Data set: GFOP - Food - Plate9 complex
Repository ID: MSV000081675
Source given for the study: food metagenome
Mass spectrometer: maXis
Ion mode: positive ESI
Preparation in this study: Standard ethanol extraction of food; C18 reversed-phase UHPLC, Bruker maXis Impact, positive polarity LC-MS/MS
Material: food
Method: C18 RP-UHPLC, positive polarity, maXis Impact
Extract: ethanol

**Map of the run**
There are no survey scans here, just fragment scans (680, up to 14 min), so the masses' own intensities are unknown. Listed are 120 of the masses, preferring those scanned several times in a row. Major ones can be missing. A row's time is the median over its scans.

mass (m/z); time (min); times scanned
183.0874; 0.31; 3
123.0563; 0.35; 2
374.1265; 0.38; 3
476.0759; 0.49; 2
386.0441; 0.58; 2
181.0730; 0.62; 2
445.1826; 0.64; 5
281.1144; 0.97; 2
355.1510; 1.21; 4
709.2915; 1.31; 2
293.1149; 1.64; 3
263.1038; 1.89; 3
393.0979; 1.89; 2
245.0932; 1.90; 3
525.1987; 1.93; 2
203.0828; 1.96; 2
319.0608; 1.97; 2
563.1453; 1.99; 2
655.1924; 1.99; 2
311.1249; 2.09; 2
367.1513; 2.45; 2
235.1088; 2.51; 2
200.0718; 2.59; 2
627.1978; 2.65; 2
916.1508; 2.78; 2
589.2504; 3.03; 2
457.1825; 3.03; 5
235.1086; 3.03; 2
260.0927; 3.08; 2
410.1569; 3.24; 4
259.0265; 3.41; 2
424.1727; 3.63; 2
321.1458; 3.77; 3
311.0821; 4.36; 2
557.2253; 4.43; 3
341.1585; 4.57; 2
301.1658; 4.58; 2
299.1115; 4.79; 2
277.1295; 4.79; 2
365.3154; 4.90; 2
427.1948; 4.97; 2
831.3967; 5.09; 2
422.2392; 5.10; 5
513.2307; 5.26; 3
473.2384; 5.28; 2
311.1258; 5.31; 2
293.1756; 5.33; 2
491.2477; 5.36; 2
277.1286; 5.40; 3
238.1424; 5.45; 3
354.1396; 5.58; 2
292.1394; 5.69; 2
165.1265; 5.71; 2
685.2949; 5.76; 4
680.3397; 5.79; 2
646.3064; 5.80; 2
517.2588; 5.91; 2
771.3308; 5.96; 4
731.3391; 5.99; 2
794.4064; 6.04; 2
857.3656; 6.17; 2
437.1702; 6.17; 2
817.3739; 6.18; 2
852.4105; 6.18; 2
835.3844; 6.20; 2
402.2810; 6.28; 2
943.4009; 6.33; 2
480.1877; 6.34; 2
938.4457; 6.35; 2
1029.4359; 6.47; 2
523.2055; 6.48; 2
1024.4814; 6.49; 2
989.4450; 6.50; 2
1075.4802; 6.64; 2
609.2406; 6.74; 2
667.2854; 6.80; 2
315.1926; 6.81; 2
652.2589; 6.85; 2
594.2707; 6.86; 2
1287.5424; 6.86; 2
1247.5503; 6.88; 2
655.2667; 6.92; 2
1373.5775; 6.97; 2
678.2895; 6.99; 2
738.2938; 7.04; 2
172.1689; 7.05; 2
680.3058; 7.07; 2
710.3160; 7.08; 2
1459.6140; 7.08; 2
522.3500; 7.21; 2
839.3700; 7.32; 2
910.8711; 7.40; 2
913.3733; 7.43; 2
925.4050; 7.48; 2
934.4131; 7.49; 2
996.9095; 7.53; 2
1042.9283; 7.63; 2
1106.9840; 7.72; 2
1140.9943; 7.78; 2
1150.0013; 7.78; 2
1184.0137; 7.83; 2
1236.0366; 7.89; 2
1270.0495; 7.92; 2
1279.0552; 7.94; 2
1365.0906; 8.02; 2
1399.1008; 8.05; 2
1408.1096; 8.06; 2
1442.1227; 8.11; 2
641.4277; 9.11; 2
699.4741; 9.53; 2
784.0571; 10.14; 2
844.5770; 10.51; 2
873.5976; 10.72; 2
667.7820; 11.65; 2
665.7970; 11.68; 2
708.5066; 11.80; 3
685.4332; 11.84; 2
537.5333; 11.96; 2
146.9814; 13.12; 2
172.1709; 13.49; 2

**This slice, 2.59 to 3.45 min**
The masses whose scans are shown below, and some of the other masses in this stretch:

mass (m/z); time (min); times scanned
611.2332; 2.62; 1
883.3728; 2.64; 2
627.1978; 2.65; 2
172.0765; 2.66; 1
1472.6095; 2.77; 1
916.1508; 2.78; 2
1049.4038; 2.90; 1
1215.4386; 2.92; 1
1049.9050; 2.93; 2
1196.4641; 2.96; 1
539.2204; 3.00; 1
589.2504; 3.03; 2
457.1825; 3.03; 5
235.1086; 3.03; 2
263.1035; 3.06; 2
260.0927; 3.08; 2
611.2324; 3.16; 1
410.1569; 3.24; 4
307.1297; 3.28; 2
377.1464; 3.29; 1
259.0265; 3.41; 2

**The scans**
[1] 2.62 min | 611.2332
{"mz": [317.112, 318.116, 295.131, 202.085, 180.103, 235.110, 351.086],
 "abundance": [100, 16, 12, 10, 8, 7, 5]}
The ion is C28H36N4NaO10+. Confidence 0.98. Likely class: Carboxylic acids and derivatives.
Peaks:
180.103: C10H14NO2+

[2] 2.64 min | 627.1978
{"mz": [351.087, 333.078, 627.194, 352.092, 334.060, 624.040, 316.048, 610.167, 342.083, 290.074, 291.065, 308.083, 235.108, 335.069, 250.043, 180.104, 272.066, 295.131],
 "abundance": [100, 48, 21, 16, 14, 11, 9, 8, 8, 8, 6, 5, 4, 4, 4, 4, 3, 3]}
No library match. Formula candidates: C34H31N2O10+ 0.12.

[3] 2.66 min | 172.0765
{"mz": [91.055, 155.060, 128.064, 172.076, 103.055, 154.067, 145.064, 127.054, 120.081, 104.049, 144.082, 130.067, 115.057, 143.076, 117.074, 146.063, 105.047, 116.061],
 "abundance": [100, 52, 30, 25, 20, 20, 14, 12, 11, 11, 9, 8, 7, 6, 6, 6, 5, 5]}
Ion formula probably C11H10NO+. Confidence 0.76.
Peaks:
172.076: C11H10NO+ (precursor)
154.067: C11H8N+ (H2O lost)
145.064: C10H9O+ (HCN lost)
144.082: C10H10N+ (CO lost)
127.054: C10H7+ (CH3NO lost)
104.049: C7H6N+ (C4H4O lost)
103.055: C8H7+ (C3H3NO lost)
91.055: C7H7+ (C4H3NO lost)

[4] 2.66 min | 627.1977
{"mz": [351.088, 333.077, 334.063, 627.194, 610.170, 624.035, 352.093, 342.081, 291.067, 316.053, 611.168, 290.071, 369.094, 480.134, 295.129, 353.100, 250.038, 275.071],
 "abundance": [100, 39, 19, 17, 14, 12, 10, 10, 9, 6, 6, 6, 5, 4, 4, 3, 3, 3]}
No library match. Formula candidates: C29H31N4O12+ 0.17; C20H40N2O18P+ 0.16. Precursor loses NH3 to 610.170.

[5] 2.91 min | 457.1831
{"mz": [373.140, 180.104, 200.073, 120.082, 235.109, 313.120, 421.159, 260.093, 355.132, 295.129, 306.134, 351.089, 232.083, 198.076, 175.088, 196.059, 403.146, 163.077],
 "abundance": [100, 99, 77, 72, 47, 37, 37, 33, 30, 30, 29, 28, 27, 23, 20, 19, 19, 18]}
Likely formula C20H28N2O10 ([M+H]+, ion C20H29N2O10+). Confidence 0.96. Likely class: Carboxylic acids and derivatives.
Candidates for C20H28N2O10 [M+H]+, with the chance of each:
COC(=O)C(Cc1ccccc1)NC(=O)C(CC(=O)O)NCC(=O)C(O)C(O)C(O)CO (in silico) 0.17
COC(=O)C(Cc1ccccc1)NC(=O)C(N)CC(=O)OC(C=O)C(O)C(O)C(O)CO 0.05
COC(=O)C(Cc1ccccc1)NC(=O)C(N)CC(=O)OCC(=O)C(O)C(O)C(O)CO 0.03
none of these 0.75
Peaks:
421.159: C20H25N2O8+ (2 H2O lost)
373.140: C19H21N2O6+
355.132: C19H19N2O5+
313.120: C17H17N2O4+
306.134: C16H20NO5+
295.129: C14H19N2O5+
260.093: C14H14NO4+
235.109: C12H15N2O3+
232.083: C9H14NO6+
200.073: C12H10NO2+
198.076: C9H12NO4+
180.104: C10H14NO2+
175.088: C10H11N2O+
163.077: C10H11O2+
120.082: C8H10N+

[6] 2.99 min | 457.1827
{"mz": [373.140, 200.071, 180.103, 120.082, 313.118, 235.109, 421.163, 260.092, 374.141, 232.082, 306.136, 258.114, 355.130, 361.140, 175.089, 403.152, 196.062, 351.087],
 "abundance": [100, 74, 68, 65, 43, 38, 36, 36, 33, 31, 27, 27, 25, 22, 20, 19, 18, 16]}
Likely formula C20H28N2O10 ([M+H]+, ion C20H29N2O10+). Confidence 0.97.
Candidates for C20H28N2O10 [M+H]+, with the chance of each:
COC(=O)C(Cc1ccccc1)NC(=O)C(CC(=O)O)NCC(=O)C(O)C(O)C(O)CO (in silico) 0.17
COC(=O)C(Cc1ccccc1)NC(=O)C(N)CC(=O)OC(C=O)C(O)C(O)C(O)CO 0.05
COC(=O)C(Cc1ccccc1)NC(=O)C(N)CC(=O)OCC(=O)C(O)C(O)C(O)CO 0.03
none of these 0.75
Peaks:
421.163: C20H25N2O8+ (2 H2O lost)
403.152: C20H23N2O7+ (3 H2O lost)
373.140: C19H21N2O6+
361.140: C18H21N2O6+
355.130: C19H19N2O5+
313.118: C17H17N2O4+
306.136: C16H20NO5+
260.092: C14H14NO4+
258.114: C15H16NO3+
235.109: C12H15N2O3+
232.082: C9H14NO6+
200.071: C12H10NO2+
196.062: C9H10NO4+
180.103: C10H14NO2+
175.089: C10H11N2O+
120.082: C8H10N+

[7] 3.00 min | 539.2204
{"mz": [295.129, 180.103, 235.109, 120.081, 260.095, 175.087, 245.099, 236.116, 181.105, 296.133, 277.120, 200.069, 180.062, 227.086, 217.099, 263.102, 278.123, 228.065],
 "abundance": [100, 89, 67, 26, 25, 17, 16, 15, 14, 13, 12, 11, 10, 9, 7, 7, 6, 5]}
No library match. Formula candidates: C20H35N4O13+ 0.08.

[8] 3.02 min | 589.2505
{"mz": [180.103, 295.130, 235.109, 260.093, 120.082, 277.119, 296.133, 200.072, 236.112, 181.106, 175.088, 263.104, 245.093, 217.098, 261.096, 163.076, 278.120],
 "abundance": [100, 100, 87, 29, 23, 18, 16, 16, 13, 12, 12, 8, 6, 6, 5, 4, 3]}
The ion is C28H37N4O10+. Confidence 1.00. Likely class: Carboxylic acids and derivatives.
Peaks:
295.130: C14H19N2O5+
277.119: C14H17N2O4+
263.104: C13H15N2O4+
260.093: C14H14NO4+
245.093: C13H13N2O3+
235.109: C12H15N2O3+
217.098: C12H13N2O2+
200.072: C12H10NO2+
180.103: C10H14NO2+
175.088: C10H11N2O+
120.082: C8H10N+

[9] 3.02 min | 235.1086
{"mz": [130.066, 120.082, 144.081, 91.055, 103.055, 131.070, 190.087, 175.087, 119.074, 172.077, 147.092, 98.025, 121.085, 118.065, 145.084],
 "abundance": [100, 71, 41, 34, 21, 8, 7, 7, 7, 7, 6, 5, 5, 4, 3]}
The ion is C12H15N2O3+. Confidence 0.99. Likely class: Carboxylic acids and derivatives.
Peaks:
190.087: C11H12NO2+ (CH3NO lost)
175.087: C10H11N2O+ (C2H4O2 lost)
172.077: C11H10NO+ (CH5NO2 lost)
147.092: C9H11N2+ (C3H4O3 lost)
144.081: C10H10N+ (C2H5NO3 lost)
130.066: C9H8N+
120.082: C8H10N+
118.065: C8H8N+
103.055: C8H7+
98.025: C4H4NO2+
91.055: C7H7+

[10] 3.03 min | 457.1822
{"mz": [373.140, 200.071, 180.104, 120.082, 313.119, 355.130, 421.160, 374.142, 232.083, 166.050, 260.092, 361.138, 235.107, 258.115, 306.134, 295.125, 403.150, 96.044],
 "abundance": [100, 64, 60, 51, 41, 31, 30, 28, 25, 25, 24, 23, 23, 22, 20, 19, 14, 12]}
Likely formula C20H28N2O10 ([M+H]+, ion C20H29N2O10+). Confidence 0.97. Likely class: Carboxylic acids and derivatives.
Candidates for C20H28N2O10 [M+H]+, with the chance of each:
COC(=O)C(Cc1ccccc1)NC(=O)C(CC(=O)O)NCC(=O)C(O)C(O)C(O)CO (in silico) 0.17
COC(=O)C(Cc1ccccc1)NC(=O)C(N)CC(=O)OC(C=O)C(O)C(O)C(O)CO 0.05
COC(=O)C(Cc1ccccc1)NC(=O)C(N)CC(=O)OCC(=O)C(O)C(O)C(O)CO 0.03
none of these 0.75
Peaks:
421.160: C20H25N2O8+ (2 H2O lost)
403.150: C20H23N2O7+ (3 H2O lost)
373.140: C19H21N2O6+
355.130: C19H19N2O5+
313.119: C17H17N2O4+
306.134: C16H20NO5+
260.092: C14H14NO4+
258.115: C15H16NO3+
235.107: C12H15N2O3+
232.083: C9H14NO6+
200.071: C12H10NO2+
180.104: C10H14NO2+
166.050: C8H8NO3+
120.082: C8H10N+
96.044: C5H6NO+

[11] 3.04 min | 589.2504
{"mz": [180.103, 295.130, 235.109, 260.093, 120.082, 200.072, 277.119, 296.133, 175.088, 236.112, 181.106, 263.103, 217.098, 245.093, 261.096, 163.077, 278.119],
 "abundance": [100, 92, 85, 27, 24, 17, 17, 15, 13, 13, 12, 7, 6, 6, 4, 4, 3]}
The ion is C28H37N4O10+. Confidence 1.00. Likely class: Carboxylic acids and derivatives.
Peaks:
295.130: C14H19N2O5+
277.119: C14H17N2O4+
263.103: C13H15N2O4+
260.093: C14H14NO4+
245.093: C13H13N2O3+
235.109: C12H15N2O3+
217.098: C12H13N2O2+
200.072: C12H10NO2+
180.103: C10H14NO2+
175.088: C10H11N2O+
120.082: C8H10N+

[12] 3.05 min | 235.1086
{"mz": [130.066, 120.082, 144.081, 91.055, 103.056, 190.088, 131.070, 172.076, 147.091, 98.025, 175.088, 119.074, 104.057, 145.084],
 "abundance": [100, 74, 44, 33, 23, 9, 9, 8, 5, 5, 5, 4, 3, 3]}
The ion is C12H15N2O3+. Confidence 0.99. Likely class: Carboxylic acids and derivatives.
Peaks:
190.088: C11H12NO2+ (CH3NO lost)
175.088: C10H11N2O+ (C2H4O2 lost)
172.076: C11H10NO+ (CH5NO2 lost)
147.091: C9H11N2+ (C3H4O3 lost)
144.081: C10H10N+ (C2H5NO3 lost)
130.066: C9H8N+
120.082: C8H10N+
103.056: C8H7+
98.025: C4H4NO2+
91.055: C7H7+

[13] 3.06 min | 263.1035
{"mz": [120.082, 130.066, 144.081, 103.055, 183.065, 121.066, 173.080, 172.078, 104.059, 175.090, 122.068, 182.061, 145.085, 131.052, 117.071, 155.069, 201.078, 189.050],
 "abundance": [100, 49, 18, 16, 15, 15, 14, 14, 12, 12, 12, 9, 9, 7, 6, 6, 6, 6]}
Ion formula probably C13H15N2O4+. Confidence 0.69. Likely class: Carboxylic acids and derivatives.
Candidates, with the chance of each:
O=C(O)CC1NC(=O)C(Cc2ccccc2)NC1=O as [M+H]+ 0.26
Asp-Phe, NC(CC(=O)O)C(=O)NC(Cc1ccccc1)C(=O)O as [M+H-H2O]+ 0.07
none of these 0.67
Peaks:
183.065: C9H11O4+ (C4H4N2 lost)
182.061: C12H8NO+
172.078: C11H10NO+ (C2H5NO3 lost)
155.069: C8H11O3+
144.081: C10H10N+
130.066: C9H8N+
121.066: C8H9O+
120.082: C8H10N+
117.071: C9H9+
103.055: C8H7+

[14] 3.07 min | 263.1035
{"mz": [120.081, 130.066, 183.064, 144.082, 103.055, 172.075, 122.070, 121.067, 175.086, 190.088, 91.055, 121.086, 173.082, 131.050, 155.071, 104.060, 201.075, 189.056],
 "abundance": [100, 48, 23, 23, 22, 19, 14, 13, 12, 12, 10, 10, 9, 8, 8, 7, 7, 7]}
Ion formula probably C13H15N2O4+. Confidence 0.69. Likely class: Carboxylic acids and derivatives.
Candidates, with the chance of each:
O=C(O)CC1NC(=O)C(Cc2ccccc2)NC1=O as [M+H]+ 0.26
Asp-Phe, NC(CC(=O)O)C(=O)NC(Cc1ccccc1)C(=O)O as [M+H-H2O]+ 0.07
none of these 0.67
Peaks:
190.088: C11H12NO2+ (C2H3NO2 lost)
189.056: C11H9O3+ (C2H6N2O lost)
183.064: C9H11O4+ (C4H4N2 lost)
172.075: C11H10NO+ (C2H5NO3 lost)
155.071: C8H11O3+
144.082: C10H10N+
131.050: C9H7O+
130.066: C9H8N+
120.081: C8H10N+
103.055: C8H7+
91.055: C7H7+

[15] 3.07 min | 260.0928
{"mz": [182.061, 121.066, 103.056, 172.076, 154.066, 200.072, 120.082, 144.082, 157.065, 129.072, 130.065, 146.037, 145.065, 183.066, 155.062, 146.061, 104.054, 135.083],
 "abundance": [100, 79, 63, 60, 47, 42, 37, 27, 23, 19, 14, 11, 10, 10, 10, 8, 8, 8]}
The ion is C14H14NO4+. Confidence 1.00.
Peaks:
200.072: C12H10NO2+ (C2H4O2 lost)
182.061: C12H8NO+ (C2H6O3 lost)
172.076: C11H10NO+ (C3H4O3 lost)
157.065: C11H9O+
154.066: C11H8N+
146.061: C9H8NO+
145.065: C10H9O+
144.082: C10H10N+
135.083: C9H11O+
130.065: C9H8N+
129.072: C10H9+
121.066: C8H9O+
120.082: C8H10N+
103.056: C8H7+

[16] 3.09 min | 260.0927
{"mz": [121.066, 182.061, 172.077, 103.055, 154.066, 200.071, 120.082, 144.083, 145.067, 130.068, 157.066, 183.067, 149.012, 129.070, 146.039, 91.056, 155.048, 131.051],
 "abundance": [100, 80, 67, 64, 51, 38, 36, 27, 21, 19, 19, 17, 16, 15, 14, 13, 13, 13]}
The ion is C14H14NO4+. Confidence 1.00.
Peaks:
200.071: C12H10NO2+ (C2H4O2 lost)
182.061: C12H8NO+ (C2H6O3 lost)
172.077: C11H10NO+ (C3H4O3 lost)
157.066: C11H9O+
155.048: C11H7O+
154.066: C11H8N+
145.067: C10H9O+
144.083: C10H10N+
131.051: C9H7O+
129.070: C10H9+
121.066: C8H9O+
120.082: C8H10N+
103.055: C8H7+
91.056: C7H7+

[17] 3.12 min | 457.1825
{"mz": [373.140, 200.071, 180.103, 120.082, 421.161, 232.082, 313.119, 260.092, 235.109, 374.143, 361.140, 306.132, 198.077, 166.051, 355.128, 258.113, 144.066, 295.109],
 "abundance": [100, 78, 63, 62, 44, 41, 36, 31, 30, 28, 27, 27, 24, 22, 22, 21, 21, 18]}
Likely formula C20H28N2O10 ([M+H]+, ion C20H29N2O10+). Confidence 0.97.
Candidates for C20H28N2O10 [M+H]+, with the chance of each:
COC(=O)C(Cc1ccccc1)NC(=O)C(CC(=O)O)NCC(=O)C(O)C(O)C(O)CO (in silico) 0.17
COC(=O)C(Cc1ccccc1)NC(=O)C(N)CC(=O)OC(C=O)C(O)C(O)C(O)CO 0.05
COC(=O)C(Cc1ccccc1)NC(=O)C(N)CC(=O)OCC(=O)C(O)C(O)C(O)CO 0.03
none of these 0.75
Peaks:
421.161: C20H25N2O8+ (2 H2O lost)
373.140: C19H21N2O6+
361.140: C18H21N2O6+
313.119: C17H17N2O4+
295.109: C17H15N2O3+
260.092: C14H14NO4+
258.113: C15H16NO3+
235.109: C12H15N2O3+
232.082: C9H14NO6+
200.071: C12H10NO2+
198.077: C9H12NO4+
180.103: C10H14NO2+
166.051: C8H8NO3+
144.066: C6H10NO3+
120.082: C8H10N+

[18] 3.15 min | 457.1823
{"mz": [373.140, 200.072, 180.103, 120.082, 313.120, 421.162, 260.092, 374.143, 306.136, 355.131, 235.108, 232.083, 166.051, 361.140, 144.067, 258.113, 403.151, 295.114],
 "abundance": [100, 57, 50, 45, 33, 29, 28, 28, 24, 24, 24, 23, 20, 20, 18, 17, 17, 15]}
Likely formula C20H28N2O10 ([M+H]+, ion C20H29N2O10+). Confidence 0.97. Likely class: Carboxylic acids and derivatives.
Candidates for C20H28N2O10 [M+H]+, with the chance of each:
COC(=O)C(Cc1ccccc1)NC(=O)C(CC(=O)O)NCC(=O)C(O)C(O)C(O)CO (in silico) 0.17
COC(=O)C(Cc1ccccc1)NC(=O)C(N)CC(=O)OC(C=O)C(O)C(O)C(O)CO 0.05
COC(=O)C(Cc1ccccc1)NC(=O)C(N)CC(=O)OCC(=O)C(O)C(O)C(O)CO 0.03
none of these 0.75
Peaks:
421.162: C20H25N2O8+ (2 H2O lost)
403.151: C20H23N2O7+ (3 H2O lost)
373.140: C19H21N2O6+
361.140: C18H21N2O6+
355.131: C19H19N2O5+
313.120: C17H17N2O4+
306.136: C16H20NO5+
295.114: C10H19N2O8+
260.092: C14H14NO4+
258.113: C15H16NO3+
235.108: C12H15N2O3+
232.083: C9H14NO6+
200.072: C12H10NO2+
180.103: C10H14NO2+
166.051: C8H8NO3+
144.067: C6H10NO3+
120.082: C8H10N+

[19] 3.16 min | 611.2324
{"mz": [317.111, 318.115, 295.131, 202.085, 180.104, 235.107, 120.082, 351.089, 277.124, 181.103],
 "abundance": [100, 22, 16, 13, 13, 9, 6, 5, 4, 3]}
The ion is C28H36N4NaO10+. Confidence 0.98. Likely class: Carboxylic acids and derivatives.
Peaks:
180.104: C10H14NO2+
120.082: C8H10N+

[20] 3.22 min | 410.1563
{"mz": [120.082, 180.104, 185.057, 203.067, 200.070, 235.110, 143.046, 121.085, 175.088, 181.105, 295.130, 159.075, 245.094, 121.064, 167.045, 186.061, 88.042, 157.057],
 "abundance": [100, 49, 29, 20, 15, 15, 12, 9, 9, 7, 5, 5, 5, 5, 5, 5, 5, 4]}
Likely formula C18H23N3O8 ([M+H]+, ion C18H24N3O8+). Confidence 0.99.
Candidates for C18H23N3O8 [M+H]+, with the chance of each:
COC(=O)C(Cc1ccccc1)NC(=O)C(CC(=O)O)NC(=O)C(N)CC(=O)O (in silico) 0.23
none of these 0.77
Peaks:
295.130: C14H19N2O5+
245.094: C13H13N2O3+
235.110: C12H15N2O3+
203.067: C7H11N2O5+
200.070: C12H10NO2+
185.057: C7H9N2O4+
180.104: C10H14NO2+
175.088: C10H11N2O+
167.045: C7H7N2O3+
159.075: C6H11N2O3+
143.046: C5H7N2O3+
120.082: C8H10N+

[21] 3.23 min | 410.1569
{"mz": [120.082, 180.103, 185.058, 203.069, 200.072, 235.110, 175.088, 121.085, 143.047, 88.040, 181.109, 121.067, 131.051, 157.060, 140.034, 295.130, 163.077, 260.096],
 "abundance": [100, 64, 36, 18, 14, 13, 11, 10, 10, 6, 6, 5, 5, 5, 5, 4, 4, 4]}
Likely formula C18H23N3O8 ([M+H]+, ion C18H24N3O8+). Confidence 0.99.
Candidates for C18H23N3O8 [M+H]+, with the chance of each:
COC(=O)C(Cc1ccccc1)NC(=O)C(CC(=O)O)NC(=O)C(N)CC(=O)O (in silico) 0.23
none of these 0.77
Peaks:
295.130: C14H19N2O5+
235.110: C12H15N2O3+
203.069: C7H11N2O5+
200.072: C12H10NO2+
185.058: C7H9N2O4+
180.103: C10H14NO2+
175.088: C10H11N2O+
163.077: C10H11O2+
143.047: C5H7N2O3+
140.034: C6H6NO3+
131.051: C9H7O+
121.067: C8H9O+
120.082: C8H10N+
88.040: C3H6NO2+

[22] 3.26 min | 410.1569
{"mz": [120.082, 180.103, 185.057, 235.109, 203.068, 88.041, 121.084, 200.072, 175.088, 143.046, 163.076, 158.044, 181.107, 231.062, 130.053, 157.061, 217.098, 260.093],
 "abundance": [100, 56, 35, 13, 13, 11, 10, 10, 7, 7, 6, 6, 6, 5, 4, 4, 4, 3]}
Likely formula C18H23N3O8 ([M+H]+, ion C18H24N3O8+). Confidence 1.00.
Candidates for C18H23N3O8 [M+H]+, with the chance of each:
COC(=O)C(Cc1ccccc1)NC(=O)C(CC(=O)O)NC(=O)C(N)CC(=O)O (in silico) 0.23
none of these 0.77
Peaks:
235.109: C12H15N2O3+
231.062: C8H11N2O6+
203.068: C7H11N2O5+
200.072: C12H10NO2+
185.057: C7H9N2O4+
180.103: C10H14NO2+
175.088: C10H11N2O+
163.076: C10H11O2+
158.044: C6H8NO4+
157.061: C6H9N2O3+
143.046: C5H7N2O3+
120.082: C8H10N+
88.041: C3H6NO2+

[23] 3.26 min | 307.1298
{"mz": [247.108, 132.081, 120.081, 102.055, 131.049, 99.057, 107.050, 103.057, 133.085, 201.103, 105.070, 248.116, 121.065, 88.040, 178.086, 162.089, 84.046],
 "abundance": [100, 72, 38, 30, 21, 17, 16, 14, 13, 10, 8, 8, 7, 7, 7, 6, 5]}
Likely formula C15H18N2O5 ([M+H]+, ion C15H19N2O5+). Confidence 0.95. Likely class: Carboxylic acids and derivatives.
Peaks:
247.108: C13H15N2O3+ (C2H4O2 lost)
201.103: C12H13N2O+
178.086: C10H12NO2+
132.081: C9H10N+
131.049: C9H7O+
121.065: C8H9O+
120.081: C8H10N+
107.050: C7H7O+
105.070: C8H9+
102.055: C4H8NO2+
99.057: C4H7N2O+
88.040: C3H6NO2+
84.046: C4H6NO+

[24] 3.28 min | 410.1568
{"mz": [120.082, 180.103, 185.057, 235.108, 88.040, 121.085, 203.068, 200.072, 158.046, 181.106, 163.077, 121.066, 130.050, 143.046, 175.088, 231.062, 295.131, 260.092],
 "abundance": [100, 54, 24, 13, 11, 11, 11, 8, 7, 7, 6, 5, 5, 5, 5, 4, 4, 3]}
Likely formula C18H23N3O8 ([M+H]+, ion C18H24N3O8+). Confidence 1.00.
Candidates for C18H23N3O8 [M+H]+, with the chance of each:
COC(=O)C(Cc1ccccc1)NC(=O)C(CC(=O)O)NC(=O)C(N)CC(=O)O (in silico) 0.23
none of these 0.77
Peaks:
235.108: C12H15N2O3+
231.062: C8H11N2O6+
203.068: C7H11N2O5+
200.072: C12H10NO2+
185.057: C7H9N2O4+
180.103: C10H14NO2+
175.088: C10H11N2O+
163.077: C10H11O2+
158.046: C6H8NO4+
143.046: C5H7N2O3+
130.050: C5H8NO3+
121.066: C8H9O+
120.082: C8H10N+
88.040: C3H6NO2+

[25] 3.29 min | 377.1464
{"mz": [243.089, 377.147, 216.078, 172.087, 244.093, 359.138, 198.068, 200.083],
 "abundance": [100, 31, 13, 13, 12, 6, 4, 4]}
Level 2: Riboflavin | C17H20N4O6 | [M+H]+ | Cc1cc2nc3c(O)nc(=O)nc-3n(CC(O)C(O)C(O)CO)c2cc1C.
Peaks:
377.147: C17H21N4O6+ (precursor)
359.138: C17H19N4O5+ (H2O lost)
200.083: C11H10N3O+
198.068: C11H8N3O+
172.087: C10H10N3+

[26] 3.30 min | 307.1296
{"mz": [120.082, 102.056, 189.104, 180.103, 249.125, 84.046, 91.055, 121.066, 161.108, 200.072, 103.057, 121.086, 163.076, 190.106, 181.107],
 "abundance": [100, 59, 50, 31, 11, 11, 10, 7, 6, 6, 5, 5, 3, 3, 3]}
Likely formula C15H18N2O5 ([M+H]+, ion C15H19N2O5+). This scan alone may not settle the call. Confidence 0.92.
Peaks:
249.125: C13H17N2O3+ (C2H2O2 lost)
200.072: C12H10NO2+
189.104: C11H13N2O+
180.103: C10H14NO2+
161.108: C10H13N2+
121.066: C8H9O+
120.082: C8H10N+
102.056: C4H8NO2+
91.055: C7H7+
84.046: C4H6NO+

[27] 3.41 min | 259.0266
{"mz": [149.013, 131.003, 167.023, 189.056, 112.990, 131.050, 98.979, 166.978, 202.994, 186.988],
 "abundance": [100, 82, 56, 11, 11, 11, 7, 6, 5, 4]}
Likely metal adduct ion. Confidence 0.82.

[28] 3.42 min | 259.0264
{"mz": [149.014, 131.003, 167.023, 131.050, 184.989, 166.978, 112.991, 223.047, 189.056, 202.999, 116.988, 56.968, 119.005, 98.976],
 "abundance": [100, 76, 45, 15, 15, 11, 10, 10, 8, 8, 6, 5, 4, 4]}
Likely metal adduct ion. Confidence 0.82.

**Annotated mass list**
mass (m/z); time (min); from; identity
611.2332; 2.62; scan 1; C28H36N4NaO10+
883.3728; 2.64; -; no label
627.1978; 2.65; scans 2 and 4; no label
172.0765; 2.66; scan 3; tentatively C11H10NO+
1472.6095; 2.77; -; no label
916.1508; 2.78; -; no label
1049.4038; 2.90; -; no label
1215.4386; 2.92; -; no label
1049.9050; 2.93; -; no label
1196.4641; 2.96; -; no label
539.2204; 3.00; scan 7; no label
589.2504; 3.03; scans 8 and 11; C28H37N4O10+
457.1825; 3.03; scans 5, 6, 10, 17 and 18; probably C20H28N2O10 [M+H]+
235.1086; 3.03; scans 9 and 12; C12H15N2O3+
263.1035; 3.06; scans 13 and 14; tentatively C13H15N2O4+
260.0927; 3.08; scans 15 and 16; C14H14NO4+
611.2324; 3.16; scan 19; C28H36N4NaO10+
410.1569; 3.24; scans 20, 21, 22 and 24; probably C18H23N3O8 [M+H]+
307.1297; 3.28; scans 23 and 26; probably C15H18N2O5 [M+H]+
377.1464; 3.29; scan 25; putatively Riboflavin, C17H20N4O6 [M+H]+
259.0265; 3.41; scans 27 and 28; probably a metal adduct ion